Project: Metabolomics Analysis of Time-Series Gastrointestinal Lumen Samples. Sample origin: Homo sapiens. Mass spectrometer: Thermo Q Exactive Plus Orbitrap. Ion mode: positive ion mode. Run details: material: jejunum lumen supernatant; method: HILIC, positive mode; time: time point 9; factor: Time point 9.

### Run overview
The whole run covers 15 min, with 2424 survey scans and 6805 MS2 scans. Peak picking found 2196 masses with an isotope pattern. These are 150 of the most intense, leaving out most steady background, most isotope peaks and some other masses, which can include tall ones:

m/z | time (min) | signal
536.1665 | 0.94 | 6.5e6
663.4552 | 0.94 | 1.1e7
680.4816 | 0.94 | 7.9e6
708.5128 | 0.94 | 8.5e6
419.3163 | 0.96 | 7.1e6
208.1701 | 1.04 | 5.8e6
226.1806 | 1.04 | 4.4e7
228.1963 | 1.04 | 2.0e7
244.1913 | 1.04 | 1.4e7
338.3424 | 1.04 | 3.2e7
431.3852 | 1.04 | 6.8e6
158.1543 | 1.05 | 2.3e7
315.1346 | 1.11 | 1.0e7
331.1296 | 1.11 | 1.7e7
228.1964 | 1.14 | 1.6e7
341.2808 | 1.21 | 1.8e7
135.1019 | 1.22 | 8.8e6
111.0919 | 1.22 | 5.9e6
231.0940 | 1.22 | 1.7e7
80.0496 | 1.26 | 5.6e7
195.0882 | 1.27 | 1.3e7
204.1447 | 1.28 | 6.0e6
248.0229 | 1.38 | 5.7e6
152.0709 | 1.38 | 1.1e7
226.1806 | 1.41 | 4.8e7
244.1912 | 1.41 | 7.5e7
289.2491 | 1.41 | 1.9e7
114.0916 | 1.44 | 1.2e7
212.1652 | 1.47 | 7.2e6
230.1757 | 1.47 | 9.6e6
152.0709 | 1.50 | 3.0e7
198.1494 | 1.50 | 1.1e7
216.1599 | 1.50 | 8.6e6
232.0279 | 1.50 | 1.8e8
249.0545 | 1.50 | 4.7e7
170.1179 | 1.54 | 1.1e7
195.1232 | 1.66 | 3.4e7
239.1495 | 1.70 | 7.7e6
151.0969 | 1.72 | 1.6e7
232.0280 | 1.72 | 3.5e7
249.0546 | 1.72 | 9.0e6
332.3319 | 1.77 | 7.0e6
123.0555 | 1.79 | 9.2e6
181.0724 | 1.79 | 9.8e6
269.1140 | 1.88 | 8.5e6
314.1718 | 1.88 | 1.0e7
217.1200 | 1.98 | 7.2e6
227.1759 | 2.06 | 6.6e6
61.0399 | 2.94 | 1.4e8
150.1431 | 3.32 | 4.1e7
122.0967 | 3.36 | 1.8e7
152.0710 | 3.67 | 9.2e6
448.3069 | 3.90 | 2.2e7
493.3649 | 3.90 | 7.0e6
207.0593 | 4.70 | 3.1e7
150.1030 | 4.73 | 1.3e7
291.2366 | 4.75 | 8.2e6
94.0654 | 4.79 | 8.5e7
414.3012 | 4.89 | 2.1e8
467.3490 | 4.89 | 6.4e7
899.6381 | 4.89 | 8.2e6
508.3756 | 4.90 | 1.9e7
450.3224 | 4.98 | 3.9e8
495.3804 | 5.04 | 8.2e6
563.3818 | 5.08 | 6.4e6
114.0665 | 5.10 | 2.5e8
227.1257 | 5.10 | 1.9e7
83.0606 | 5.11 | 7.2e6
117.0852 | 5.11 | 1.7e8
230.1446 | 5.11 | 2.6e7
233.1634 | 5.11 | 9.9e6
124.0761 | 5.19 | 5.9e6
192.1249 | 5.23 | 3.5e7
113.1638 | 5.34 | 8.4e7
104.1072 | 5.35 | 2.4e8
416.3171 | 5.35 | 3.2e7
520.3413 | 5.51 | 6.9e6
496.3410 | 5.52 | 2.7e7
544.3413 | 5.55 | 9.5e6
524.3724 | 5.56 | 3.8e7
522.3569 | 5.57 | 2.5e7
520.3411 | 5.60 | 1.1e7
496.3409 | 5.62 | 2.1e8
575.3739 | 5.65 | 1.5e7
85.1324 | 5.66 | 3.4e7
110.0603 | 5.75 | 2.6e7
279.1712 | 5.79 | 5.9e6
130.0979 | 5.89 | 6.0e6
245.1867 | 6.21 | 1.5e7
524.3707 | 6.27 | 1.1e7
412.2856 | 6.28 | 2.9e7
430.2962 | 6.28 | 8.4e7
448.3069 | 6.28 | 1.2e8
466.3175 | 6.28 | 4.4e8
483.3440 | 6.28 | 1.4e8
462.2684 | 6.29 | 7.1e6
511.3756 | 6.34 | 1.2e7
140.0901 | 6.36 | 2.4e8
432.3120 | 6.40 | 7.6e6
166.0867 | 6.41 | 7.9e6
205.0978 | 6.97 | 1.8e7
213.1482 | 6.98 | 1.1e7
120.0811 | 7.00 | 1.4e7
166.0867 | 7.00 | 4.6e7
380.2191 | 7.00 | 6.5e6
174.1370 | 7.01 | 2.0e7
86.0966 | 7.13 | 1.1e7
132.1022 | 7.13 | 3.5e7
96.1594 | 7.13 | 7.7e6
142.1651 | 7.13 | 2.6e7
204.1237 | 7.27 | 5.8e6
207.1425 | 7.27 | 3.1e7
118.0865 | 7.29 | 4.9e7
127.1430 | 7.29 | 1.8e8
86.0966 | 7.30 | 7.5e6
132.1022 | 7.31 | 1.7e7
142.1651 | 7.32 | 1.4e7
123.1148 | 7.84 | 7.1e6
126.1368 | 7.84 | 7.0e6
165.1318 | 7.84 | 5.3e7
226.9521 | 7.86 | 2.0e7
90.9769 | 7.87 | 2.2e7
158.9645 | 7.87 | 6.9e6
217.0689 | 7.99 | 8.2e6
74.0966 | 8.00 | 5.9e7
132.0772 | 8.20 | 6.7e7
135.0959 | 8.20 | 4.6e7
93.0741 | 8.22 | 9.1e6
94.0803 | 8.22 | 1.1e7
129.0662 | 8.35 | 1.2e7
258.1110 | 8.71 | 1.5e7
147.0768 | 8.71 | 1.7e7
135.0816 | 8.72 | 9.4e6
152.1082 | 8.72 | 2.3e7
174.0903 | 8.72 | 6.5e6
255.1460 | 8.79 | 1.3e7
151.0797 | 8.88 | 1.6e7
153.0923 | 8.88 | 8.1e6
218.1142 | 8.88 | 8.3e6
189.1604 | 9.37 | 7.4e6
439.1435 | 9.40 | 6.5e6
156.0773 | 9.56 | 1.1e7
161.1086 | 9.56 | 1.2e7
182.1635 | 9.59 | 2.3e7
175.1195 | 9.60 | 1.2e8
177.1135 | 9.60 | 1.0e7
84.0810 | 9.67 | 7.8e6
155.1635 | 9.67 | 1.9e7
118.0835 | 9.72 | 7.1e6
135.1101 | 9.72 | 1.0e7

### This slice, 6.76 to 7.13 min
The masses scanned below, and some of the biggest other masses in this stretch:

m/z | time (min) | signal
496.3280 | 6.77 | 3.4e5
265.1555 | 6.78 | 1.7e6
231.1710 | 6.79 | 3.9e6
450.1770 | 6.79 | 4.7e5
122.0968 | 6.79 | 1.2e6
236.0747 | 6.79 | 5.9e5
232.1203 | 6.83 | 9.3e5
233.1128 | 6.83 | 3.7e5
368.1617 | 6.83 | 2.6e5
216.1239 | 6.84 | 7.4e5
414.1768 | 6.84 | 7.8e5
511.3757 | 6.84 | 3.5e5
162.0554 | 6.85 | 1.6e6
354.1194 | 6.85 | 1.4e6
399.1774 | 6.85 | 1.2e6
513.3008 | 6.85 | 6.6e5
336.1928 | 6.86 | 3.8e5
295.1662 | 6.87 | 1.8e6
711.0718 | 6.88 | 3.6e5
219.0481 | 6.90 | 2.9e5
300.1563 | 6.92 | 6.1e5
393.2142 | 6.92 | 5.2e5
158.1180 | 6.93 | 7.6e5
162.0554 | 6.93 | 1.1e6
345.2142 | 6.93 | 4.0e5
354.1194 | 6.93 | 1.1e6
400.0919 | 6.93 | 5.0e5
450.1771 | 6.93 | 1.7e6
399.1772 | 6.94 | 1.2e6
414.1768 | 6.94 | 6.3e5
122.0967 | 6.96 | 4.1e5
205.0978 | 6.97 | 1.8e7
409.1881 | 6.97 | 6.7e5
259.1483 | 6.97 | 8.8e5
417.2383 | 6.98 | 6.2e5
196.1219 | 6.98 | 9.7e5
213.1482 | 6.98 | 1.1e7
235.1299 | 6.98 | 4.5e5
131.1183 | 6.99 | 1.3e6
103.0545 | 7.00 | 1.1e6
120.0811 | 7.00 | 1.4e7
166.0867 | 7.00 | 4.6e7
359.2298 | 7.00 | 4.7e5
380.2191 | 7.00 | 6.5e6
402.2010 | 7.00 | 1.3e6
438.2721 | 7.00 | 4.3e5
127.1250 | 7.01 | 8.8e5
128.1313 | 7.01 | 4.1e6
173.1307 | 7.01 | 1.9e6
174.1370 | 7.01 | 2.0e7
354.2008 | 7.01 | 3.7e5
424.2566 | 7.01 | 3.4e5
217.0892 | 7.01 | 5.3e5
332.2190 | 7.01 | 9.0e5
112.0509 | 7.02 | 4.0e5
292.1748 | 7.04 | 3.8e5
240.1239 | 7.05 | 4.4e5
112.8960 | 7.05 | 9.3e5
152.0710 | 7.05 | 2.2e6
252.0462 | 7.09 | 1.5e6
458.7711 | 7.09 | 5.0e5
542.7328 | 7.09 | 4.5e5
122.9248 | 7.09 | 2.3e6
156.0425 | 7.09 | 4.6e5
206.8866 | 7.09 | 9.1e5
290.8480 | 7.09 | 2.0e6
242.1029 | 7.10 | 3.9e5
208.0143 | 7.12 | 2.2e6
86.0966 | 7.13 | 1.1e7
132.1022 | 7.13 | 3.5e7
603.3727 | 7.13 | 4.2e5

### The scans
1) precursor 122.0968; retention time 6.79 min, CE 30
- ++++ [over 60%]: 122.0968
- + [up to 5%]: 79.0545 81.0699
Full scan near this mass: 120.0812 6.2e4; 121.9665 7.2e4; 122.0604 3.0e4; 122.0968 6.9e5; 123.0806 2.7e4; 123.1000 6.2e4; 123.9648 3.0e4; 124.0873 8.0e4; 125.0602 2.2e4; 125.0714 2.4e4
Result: The ion is C8H12N+. This scan alone may not settle the call.
Peak assignments: 79.0545 C6H7+ loss of C2H5N; 81.0699 C6H9+ loss of C2H3N; 122.0968 C8H12N+ (precursor)

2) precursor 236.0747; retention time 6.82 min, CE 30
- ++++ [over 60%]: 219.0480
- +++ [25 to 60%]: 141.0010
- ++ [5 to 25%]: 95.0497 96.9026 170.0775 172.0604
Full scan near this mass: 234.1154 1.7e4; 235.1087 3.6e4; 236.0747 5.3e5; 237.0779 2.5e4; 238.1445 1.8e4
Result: Best structure, with high confidence: Diphenylsulfone, O=S(=O)(c1ccccc1)c1ccccc1 (C12H10O2S, [M+NH4]+).
Candidates for C12H10O2S [M+NH4]+, with the chance of each: Diphenylsulfone, O=S(=O)(c1ccccc1)c1ccccc1: 0.95; not listed: 0.05
Peak assignments: 95.0497 C6H7O+; 141.0010 C6H5O2S+ (piece *S(=O)(=O)c1ccccc1); 219.0480 C12H11O2S+ loss of NH3

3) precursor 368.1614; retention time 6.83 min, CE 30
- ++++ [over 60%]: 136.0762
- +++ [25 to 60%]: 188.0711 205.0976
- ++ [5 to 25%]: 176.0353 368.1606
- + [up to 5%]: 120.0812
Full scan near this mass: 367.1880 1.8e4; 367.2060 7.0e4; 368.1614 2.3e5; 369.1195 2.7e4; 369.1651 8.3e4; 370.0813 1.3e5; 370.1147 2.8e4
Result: Likely YW dipeptide, NC(Cc1ccc(O)cc1)C(=O)NC(Cc1c[nH]c2ccccc12)C(=O)O or a close isomer (C20H21N3O4, [M+H]+).
Peak assignments: 136.0762 C8H10NO+; 176.0353 C9H6NO3+; 188.0711 C11H10NO2+; 205.0976 C11H13N2O2+; 368.1606 C20H22N3O4+ (precursor)

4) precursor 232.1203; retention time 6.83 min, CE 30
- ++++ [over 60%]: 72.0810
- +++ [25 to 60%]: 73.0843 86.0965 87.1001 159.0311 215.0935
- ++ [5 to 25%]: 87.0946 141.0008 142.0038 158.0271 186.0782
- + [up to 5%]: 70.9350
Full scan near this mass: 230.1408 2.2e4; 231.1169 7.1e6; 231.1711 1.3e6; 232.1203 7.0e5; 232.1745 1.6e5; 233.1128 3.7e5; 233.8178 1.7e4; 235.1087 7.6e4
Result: Precursor loses NH3 to 215.0935. By mass alone: 86.0965 C5H12N+, 72.0810 C4H10N+. Often a marker: 86.0965 (leucine or isoleucine immonium); isomers are possible. No formula scored well. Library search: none.

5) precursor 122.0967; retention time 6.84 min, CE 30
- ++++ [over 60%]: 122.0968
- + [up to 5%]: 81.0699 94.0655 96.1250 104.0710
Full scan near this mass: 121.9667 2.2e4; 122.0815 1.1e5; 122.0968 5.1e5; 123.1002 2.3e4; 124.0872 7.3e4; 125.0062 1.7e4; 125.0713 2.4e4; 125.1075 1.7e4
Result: The ion is C8H12N+.

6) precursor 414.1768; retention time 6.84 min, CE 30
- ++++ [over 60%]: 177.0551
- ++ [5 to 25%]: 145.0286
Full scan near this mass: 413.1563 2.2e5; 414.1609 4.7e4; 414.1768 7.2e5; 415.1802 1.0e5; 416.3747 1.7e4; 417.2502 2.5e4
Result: Ion formula probably C19H28NO9+.
Peak assignments: 145.0286 C9H5O2+; 177.0551 C10H9O3+

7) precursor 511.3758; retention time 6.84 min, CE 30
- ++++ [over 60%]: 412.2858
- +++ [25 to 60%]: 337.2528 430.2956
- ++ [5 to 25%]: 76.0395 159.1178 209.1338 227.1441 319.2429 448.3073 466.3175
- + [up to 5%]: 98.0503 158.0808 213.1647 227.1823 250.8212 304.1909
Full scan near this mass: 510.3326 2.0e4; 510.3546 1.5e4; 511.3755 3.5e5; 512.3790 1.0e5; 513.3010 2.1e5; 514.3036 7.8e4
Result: Likely formula C28H47NO6 ([M+NH4]+, ion C28H51N2O6+).
Peak assignments: 76.0395 C2H6NO2+; 158.0808 C7H12NO3+; 159.1178 C12H15+; 209.1338 C16H17+; 213.1647 C16H21+; 227.1441 C16H19O+; 412.2858 C26H38NO3+; 430.2956 C26H40NO4+; 448.3073 C26H42NO5+; 466.3175 C26H44NO6+ loss of C2H7N

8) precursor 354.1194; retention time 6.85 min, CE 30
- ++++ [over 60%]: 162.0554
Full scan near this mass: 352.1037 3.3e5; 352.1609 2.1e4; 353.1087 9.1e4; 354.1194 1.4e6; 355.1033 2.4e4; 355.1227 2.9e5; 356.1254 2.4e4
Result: Tentatively Nc1cc(C=CC(=O)OC2CC(O)(C(=O)O)CC(O)C2O)ccc1O or a related isomer (C16H19NO8, [M+H]+).
Candidates for C16H19NO8 [M+H]+, with the chance of each: Nc1cc(C=CC(=O)OC2CC(O)(C(=O)O)CC(O)C2O)ccc1O: 0.16; Nc1ccc(C=CC(=O)OC2CC(O)(C(=O)O)CC(O)C2O)cc1O: 0.08; not listed: 0.76
Peak assignments: 162.0554 C9H8NO2+

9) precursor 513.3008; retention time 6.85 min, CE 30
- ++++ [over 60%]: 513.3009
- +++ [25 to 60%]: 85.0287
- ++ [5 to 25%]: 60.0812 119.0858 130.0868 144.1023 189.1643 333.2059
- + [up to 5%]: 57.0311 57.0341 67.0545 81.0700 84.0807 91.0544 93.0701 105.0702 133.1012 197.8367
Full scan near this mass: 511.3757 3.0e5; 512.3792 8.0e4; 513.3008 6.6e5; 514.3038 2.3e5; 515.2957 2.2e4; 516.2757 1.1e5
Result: Candidate ion formulas, none certain: C26H45N2O6S+, score 0.66. If C26H45N2O6S+: peaks explained: 333.2059 C20H29O4+, 189.1643 C14H21+, 144.1023 C7H14NO2+, 133.1012 C10H13+, 130.0868 C6H12NO2+, 119.0858 C9H11+, 105.0702 C8H9+, 93.0701 C7H9+, 85.0287 C4H5O2+, 84.0807 C5H10N+, 81.0700 C6H9+, 67.0545 C5H7+, 60.0812 C3H10N+, 57.0341 C3H5O+. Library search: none.

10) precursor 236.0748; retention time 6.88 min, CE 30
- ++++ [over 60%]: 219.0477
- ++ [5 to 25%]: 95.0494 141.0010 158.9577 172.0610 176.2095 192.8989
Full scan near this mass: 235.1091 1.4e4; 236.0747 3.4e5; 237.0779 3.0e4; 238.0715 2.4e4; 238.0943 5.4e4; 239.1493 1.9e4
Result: Best structure, with high confidence: Diphenylsulfone, O=S(=O)(c1ccccc1)c1ccccc1 (C12H10O2S, [M+NH4]+).
Candidates for C12H10O2S [M+NH4]+, with the chance of each: Diphenylsulfone, O=S(=O)(c1ccccc1)c1ccccc1: 0.94; not listed: 0.06
Peak assignments: 95.0494 C6H7O+; 141.0010 C6H5O2S+ (piece *S(=O)(=O)c1ccccc1); 219.0477 C12H11O2S+ loss of NH3

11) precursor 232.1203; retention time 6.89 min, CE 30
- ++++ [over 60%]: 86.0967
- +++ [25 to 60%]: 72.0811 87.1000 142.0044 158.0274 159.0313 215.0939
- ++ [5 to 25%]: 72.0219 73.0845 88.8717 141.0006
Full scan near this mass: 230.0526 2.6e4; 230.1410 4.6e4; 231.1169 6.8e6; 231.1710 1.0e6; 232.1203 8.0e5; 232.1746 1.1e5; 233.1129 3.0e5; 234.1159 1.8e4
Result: Precursor loses NH3 to 215.0939. By mass alone: 86.0967 C5H12N+, 72.0811 C4H10N+. Often a marker: 86.0967 (leucine or isoleucine immonium); isomers are possible. No formula scored well. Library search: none.

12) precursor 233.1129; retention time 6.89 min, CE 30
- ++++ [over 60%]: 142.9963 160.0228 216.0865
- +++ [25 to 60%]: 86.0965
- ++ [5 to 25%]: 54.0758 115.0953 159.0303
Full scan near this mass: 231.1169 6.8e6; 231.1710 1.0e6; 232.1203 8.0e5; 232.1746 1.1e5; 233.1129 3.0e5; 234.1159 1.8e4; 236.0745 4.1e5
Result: Precursor loses NH3 to 216.0865. By mass alone: 86.0965 C5H12N+. Often a marker: 86.0965 (leucine or isoleucine immonium); isomers are possible. No formula scored well. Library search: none.

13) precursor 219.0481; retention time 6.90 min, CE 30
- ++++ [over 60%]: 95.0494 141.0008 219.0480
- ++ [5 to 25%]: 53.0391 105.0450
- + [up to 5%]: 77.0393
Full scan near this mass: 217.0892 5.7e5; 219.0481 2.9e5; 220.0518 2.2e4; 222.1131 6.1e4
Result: Likely formula C12H10O2S ([M+H]+, ion C12H11O2S+).
Candidates for C12H10O2S [M+H]+, with the chance of each: Diphenylsulfone, O=S(=O)(c1ccccc1)c1ccccc1: 0.45; not listed: 0.55
Peak assignments: 53.0391 C4H5+; 95.0494 C6H7O+; 141.0008 C6H5O2S+ loss of C6H6; 219.0480 C12H11O2S+ (precursor)

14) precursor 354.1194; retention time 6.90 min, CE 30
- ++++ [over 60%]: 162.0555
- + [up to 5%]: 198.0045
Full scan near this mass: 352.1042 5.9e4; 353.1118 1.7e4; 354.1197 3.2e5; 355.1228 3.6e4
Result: Tentatively Nc1cc(C=CC(=O)OC2CC(O)(C(=O)O)CC(O)C2O)ccc1O or a related isomer (C16H19NO8, [M+H]+).
Candidates for C16H19NO8 [M+H]+, with the chance of each: Nc1cc(C=CC(=O)OC2CC(O)(C(=O)O)CC(O)C2O)ccc1O: 0.25; Nc1ccc(C=CC(=O)OC2CC(O)(C(=O)O)CC(O)C2O)cc1O: 0.12; Nc1cc(C=CC(=O)OC2C(O)CC(O)(C(=O)O)CC2O)ccc1O: 0.03; not listed: 0.60
Peak assignments: 162.0555 C9H8NO2+

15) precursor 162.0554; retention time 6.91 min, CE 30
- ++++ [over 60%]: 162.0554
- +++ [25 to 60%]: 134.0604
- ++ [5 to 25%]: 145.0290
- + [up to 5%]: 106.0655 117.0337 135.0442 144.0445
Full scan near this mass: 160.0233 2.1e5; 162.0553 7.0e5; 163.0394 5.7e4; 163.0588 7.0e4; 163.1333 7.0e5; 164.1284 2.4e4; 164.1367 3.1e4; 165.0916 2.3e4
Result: Appears at about the same time as scan 14, whose fragments include this mass, so it may be a piece broken off in the ion source. Without that clue: The ion is C9H8NO2+. May be an in-source fragment.
Peak assignments: 106.0655 C7H8N+ loss of C2O2; 117.0337 C8H5O+ loss of CH3NO; 134.0604 C8H8NO+ loss of CO; 144.0445 C9H6NO+ loss of H2O; 145.0290 C9H5O2+ loss of NH3; 162.0554 C9H8NO2+ (precursor)

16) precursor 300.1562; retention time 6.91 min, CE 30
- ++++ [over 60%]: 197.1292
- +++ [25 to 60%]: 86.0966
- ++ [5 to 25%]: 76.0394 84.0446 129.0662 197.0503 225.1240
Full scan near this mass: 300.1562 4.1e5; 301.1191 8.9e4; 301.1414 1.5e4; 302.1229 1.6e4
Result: Likely formula C13H21N3O5 ([M+H]+, ion C13H22N3O5+).
Peak assignments: 76.0394 C2H6NO2+; 84.0446 C4H6NO+; 86.0966 C5H12N+; 129.0662 C5H9N2O2+; 197.1292 C10H17N2O2+; 225.1240 C11H17N2O3+ loss of C2H5NO2

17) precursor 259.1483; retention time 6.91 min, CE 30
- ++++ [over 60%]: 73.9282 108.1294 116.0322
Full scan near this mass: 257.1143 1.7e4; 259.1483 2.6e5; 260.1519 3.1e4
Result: The ion is C12H23N2O2S+. This scan alone may not settle the call. Much of the strong signal is not assigned to this ion.

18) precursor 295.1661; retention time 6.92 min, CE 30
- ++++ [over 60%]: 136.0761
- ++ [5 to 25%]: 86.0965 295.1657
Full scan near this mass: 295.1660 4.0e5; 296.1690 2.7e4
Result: [M+H]+ of C15H22N2O4: H-Tyr-Leu-OH, CC(C)CC(NC(=O)C(N)Cc1ccc(O)cc1)C(=O)O, or an isomer much like it.
Candidates for C15H22N2O4 [M+H]+, with the chance of each: H-Tyr-Leu-OH, CC(C)CC(NC(=O)C(N)Cc1ccc(O)cc1)C(=O)O: 0.40; H-Tyr-Ile-OH, CCC(C)C(NC(=O)C(N)Cc1ccc(O)cc1)C(=O)O: 0.09; not listed: 0.51
Peak assignments: 86.0965 C5H12N+; 136.0761 C8H10NO+; 295.1657 C15H23N2O4+ (precursor)

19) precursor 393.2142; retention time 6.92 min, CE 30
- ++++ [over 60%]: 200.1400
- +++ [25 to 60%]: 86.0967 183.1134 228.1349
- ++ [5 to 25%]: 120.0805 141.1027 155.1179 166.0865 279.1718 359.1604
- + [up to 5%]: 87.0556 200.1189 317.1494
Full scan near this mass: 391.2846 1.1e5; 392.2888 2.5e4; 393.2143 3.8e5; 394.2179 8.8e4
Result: Tentatively Asn-Ile-Phe, CCC(C)C(NC(=O)C(N)CC(N)=O)C(=O)NC(Cc1ccccc1)C(=O)O or a related isomer (C19H28N4O5, [M+H]+).
Candidates for C19H28N4O5 [M+H]+, with the chance of each: Asn-Ile-Phe, CCC(C)C(NC(=O)C(N)CC(N)=O)C(=O)NC(Cc1ccccc1)C(=O)O: 0.09; Asn-Leu-Phe, CC(C)CC(NC(=O)C(N)CC(N)=O)C(=O)NC(Cc1ccccc1)C(=O)O: 0.08; not listed: 0.83
Peak assignments: 86.0967 C5H12N+; 120.0805 C8H10N+; 141.1027 C7H13N2O+; 155.1179 C8H15N2O+; 166.0865 C9H12NO2+; 183.1134 C9H15N2O2+; 200.1400 C9H18N3O2+; 228.1349 C10H18N3O3+; 279.1718 C15H23N2O3+

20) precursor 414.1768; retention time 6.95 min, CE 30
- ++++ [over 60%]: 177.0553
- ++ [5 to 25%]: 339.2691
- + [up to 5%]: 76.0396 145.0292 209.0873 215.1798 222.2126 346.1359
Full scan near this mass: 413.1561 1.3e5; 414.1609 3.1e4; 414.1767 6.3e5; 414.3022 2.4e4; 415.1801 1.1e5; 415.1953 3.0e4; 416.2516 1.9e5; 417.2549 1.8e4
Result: Ion formula probably C19H28NO9+.
Peak assignments: 177.0553 C10H9O3+; 215.1798 C16H23+

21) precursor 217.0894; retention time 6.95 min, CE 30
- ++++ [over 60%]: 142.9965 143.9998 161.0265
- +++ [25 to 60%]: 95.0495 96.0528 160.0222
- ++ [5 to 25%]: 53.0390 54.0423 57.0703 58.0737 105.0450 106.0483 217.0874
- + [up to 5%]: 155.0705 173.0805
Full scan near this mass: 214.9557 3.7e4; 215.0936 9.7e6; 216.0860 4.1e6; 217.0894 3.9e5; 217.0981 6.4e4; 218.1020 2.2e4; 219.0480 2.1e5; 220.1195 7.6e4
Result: Reads as magnesium adduct ion (MgC4H16N3O4Na+).

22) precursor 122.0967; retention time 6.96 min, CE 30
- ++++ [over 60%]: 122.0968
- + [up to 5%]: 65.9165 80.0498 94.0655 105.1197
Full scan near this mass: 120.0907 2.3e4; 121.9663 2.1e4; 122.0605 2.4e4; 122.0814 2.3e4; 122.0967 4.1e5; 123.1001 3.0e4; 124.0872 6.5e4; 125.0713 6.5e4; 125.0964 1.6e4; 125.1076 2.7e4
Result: Likely formula C8H11N ([M+H]+, ion C8H12N+).
Candidates for C8H11N [M+H]+, with the chance of each: N-ethylaniline, CCNc1ccccc1: 0.26; 2-Ethylaniline, CCc1ccccc1N: 0.07; 2-[(E)-but-2-enyl]-1H-pyrrole, CC=CCc1ccc[nH]1: 0.04; 1-but-3-en-1-ynylpyrrolidine, C=CC#CN1CCCC1: 0.04; not listed: 0.59
Peak assignments: 80.0498 C5H6N+ loss of C3H6; 94.0655 C6H8N+ loss of C2H4; 122.0968 C8H12N+ (precursor)

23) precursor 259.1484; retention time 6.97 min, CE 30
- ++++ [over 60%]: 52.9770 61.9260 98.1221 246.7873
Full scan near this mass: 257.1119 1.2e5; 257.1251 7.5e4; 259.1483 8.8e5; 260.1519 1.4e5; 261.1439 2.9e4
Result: The ion is C12H23N2O2S+. This scan alone may not settle the call. Much of the strong signal is not assigned to this ion.

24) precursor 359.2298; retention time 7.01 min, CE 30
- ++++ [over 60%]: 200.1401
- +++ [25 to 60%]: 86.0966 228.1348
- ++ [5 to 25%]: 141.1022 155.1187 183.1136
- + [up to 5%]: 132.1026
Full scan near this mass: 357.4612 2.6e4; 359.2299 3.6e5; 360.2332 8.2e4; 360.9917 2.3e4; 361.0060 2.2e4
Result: Tentatively Asn-Ile-Leu, CCC(C)C(NC(=O)C(N)CC(N)=O)C(=O)NC(CC(C)C)C(=O)O or a related isomer (C16H30N4O5, [M+H]+).
Peak assignments: 86.0966 C5H12N+; 141.1022 C7H13N2O+; 155.1187 C8H15N2O+; 183.1136 C9H15N2O2+; 200.1401 C9H18N3O2+; 228.1348 C10H18N3O3+

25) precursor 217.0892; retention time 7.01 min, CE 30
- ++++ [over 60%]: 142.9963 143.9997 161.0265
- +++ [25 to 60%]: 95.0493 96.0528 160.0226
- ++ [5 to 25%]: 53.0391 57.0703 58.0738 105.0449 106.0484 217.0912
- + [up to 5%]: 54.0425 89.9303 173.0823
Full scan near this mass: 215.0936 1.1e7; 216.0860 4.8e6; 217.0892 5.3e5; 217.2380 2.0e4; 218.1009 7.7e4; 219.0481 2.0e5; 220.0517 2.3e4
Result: Reads as magnesium adduct ion (MgC4H16N3O4Na+).

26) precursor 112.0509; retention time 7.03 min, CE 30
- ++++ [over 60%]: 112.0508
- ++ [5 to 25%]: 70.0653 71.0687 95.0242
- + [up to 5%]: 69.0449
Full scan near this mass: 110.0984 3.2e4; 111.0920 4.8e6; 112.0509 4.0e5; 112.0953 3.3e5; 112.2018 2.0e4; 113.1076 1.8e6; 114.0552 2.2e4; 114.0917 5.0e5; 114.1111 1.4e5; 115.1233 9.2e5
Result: Likely formula C4H5N3O ([M+H]+, ion C4H6N3O+).

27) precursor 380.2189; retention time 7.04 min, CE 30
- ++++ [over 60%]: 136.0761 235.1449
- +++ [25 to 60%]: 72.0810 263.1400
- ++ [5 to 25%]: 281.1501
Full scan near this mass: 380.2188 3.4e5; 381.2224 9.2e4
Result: Tentatively Val-tyr-val, CC(C)C(N)C(=O)NC(Cc1ccc(O)cc1)C(=O)NC(C(=O)O)C(C)C or a related isomer (C19H29N3O5, [M+H]+).
Peak assignments: 72.0810 C4H10N+; 136.0761 C8H10NO+; 235.1449 C13H19N2O2+; 263.1400 C14H19N2O3+; 281.1501 C14H21N2O4+ loss of C5H9NO

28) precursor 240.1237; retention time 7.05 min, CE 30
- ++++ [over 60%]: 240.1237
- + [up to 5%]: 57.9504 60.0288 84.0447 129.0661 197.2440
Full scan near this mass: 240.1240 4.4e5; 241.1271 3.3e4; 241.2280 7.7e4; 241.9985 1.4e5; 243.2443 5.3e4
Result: Ion formula probably C12H18NO4+. Another ion of the same compound would help confirm this.

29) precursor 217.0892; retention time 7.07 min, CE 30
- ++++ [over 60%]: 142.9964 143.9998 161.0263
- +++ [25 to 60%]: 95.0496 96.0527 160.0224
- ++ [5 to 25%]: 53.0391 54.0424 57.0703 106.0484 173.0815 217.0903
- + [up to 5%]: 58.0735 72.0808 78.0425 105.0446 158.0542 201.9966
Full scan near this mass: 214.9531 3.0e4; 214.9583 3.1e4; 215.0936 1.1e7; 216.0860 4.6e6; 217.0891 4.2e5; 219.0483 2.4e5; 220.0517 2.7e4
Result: Reads as magnesium adduct ion (MgC4H16N3O4Na+).

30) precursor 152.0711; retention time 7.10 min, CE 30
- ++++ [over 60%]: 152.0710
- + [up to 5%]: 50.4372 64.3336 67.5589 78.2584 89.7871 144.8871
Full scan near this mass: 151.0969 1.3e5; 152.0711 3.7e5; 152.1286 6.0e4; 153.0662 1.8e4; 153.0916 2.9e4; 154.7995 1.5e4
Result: Ion formula probably C8H10NO2+. This scan alone may not settle the call.

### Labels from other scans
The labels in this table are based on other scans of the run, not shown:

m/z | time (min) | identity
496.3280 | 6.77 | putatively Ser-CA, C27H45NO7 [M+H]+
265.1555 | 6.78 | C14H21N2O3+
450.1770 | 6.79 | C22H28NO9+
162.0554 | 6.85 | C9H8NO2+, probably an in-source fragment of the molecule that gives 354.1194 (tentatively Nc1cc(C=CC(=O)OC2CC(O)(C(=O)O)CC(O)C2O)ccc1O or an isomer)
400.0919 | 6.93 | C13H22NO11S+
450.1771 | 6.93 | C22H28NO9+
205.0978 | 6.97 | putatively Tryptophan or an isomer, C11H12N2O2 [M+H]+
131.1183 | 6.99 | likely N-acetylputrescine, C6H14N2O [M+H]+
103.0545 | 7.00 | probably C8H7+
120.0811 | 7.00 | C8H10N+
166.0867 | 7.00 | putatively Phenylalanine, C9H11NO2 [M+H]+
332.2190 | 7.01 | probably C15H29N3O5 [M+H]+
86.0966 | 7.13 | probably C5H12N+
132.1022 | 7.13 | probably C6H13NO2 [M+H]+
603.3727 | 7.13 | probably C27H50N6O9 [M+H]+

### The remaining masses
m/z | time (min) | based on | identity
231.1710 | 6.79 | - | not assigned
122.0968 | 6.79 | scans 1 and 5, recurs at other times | probably C8H12N+ (perhaps background, or a peak's tail)
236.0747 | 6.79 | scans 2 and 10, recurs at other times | Diphenylsulfone, C12H10O2S [M+NH4]+, usually a lab contaminant (perhaps background, or a peak's tail)
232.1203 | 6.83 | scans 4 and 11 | not assigned
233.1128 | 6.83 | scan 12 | not assigned
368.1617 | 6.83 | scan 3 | likely YW dipeptide or an isomer, C20H21N3O4 [M+H]+
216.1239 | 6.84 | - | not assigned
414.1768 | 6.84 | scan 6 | tentatively C19H28NO9+
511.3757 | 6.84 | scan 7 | probably C28H47NO6 [M+NH4]+
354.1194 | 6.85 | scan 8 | tentatively Nc1cc(C=CC(=O)OC2CC(O)(C(=O)O)CC(O)C2O)ccc1O or an isomer, C16H19NO8 [M+H]+
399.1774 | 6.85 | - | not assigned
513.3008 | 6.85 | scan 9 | not assigned
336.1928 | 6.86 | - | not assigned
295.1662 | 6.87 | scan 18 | H-Tyr-Leu-OH or an isomer, C15H22N2O4 [M+H]+
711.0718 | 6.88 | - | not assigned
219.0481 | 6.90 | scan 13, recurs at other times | probably C12H10O2S [M+H]+ (perhaps background, or a peak's tail)
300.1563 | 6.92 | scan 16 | probably C13H21N3O5 [M+H]+
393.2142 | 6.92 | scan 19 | tentatively Asn-Ile-Phe or an isomer, C19H28N4O5 [M+H]+
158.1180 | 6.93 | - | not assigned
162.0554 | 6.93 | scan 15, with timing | C9H8NO2+, probably an in-source fragment of the molecule that gives 354.1194 (tentatively Nc1cc(C=CC(=O)OC2CC(O)(C(=O)O)CC(O)C2O)ccc1O or an isomer)
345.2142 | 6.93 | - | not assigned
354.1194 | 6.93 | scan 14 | tentatively Nc1cc(C=CC(=O)OC2CC(O)(C(=O)O)CC(O)C2O)ccc1O or an isomer, C16H19NO8 [M+H]+
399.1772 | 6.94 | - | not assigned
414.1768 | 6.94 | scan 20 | tentatively C19H28NO9+
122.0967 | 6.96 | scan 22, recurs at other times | probably C8H11N [M+H]+ (perhaps background, or a peak's tail)
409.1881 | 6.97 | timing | probably [2M+H]+ of the molecule that gives 205.0978 (putatively Tryptophan or an isomer)
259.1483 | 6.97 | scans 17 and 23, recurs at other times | probably C12H23N2O2S+ (the spectrum may be mixed) (perhaps background, or a peak's tail)
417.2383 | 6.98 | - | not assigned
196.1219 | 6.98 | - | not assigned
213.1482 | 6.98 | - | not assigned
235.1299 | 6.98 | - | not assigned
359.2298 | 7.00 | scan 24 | tentatively Asn-Ile-Leu or an isomer, C16H30N4O5 [M+H]+
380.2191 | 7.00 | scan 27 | tentatively Val-tyr-val or an isomer, C19H29N3O5 [M+H]+
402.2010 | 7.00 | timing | probably [M+Na]+ of the molecule that gives 380.2191 (tentatively Val-tyr-val or an isomer)
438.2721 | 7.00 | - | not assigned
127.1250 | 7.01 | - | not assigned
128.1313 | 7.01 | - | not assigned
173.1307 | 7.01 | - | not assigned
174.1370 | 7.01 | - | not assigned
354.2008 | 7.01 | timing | probably [M+Na]+ of the molecule that gives 332.2190 (C15H29N3O5)
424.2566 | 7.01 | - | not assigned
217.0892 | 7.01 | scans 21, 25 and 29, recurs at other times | probably a magnesium adduct ion (perhaps background, or a peak's tail)
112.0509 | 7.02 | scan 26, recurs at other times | probably C4H5N3O [M+H]+ (perhaps background, or a peak's tail)
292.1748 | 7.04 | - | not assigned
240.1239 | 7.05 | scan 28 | tentatively C12H18NO4+
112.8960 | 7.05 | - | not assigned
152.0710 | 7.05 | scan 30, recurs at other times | tentatively C8H10NO2+ (perhaps background, or a peak's tail)
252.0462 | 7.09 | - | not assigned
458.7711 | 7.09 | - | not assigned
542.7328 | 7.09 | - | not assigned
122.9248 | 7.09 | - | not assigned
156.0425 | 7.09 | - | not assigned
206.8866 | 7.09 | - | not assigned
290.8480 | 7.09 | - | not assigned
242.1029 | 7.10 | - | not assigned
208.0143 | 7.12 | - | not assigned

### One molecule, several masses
- At 6.85 min, 2 masses probably come from one molecule, tentatively Nc1cc(C=CC(=O)OC2CC(O)(C(=O)O)CC(O)C2O)ccc1O or an isomer (C16H19NO8): 354.1194 [M+H]+ and 162.0554 fragment.
- At 6.93 min, 2 masses probably come from one molecule, tentatively Nc1cc(C=CC(=O)OC2CC(O)(C(=O)O)CC(O)C2O)ccc1O or an isomer (C16H19NO8): 354.1194 [M+H]+ and 162.0554 fragment.
- At 6.97 min, 2 masses probably come from one molecule, putatively Tryptophan or an isomer (C11H12N2O2): 205.0978 [M+H]+ and 409.1881 [2M+H]+.
- At 7.00 min, 2 masses probably come from one molecule, tentatively Val-tyr-val or an isomer (C19H29N3O5): 380.2191 [M+H]+ and 402.2010 [M+Na]+.
- At 7.01 min, 2 masses probably come from one molecule, C15H29N3O5: 332.2190 [M+H]+ and 354.2008 [M+Na]+.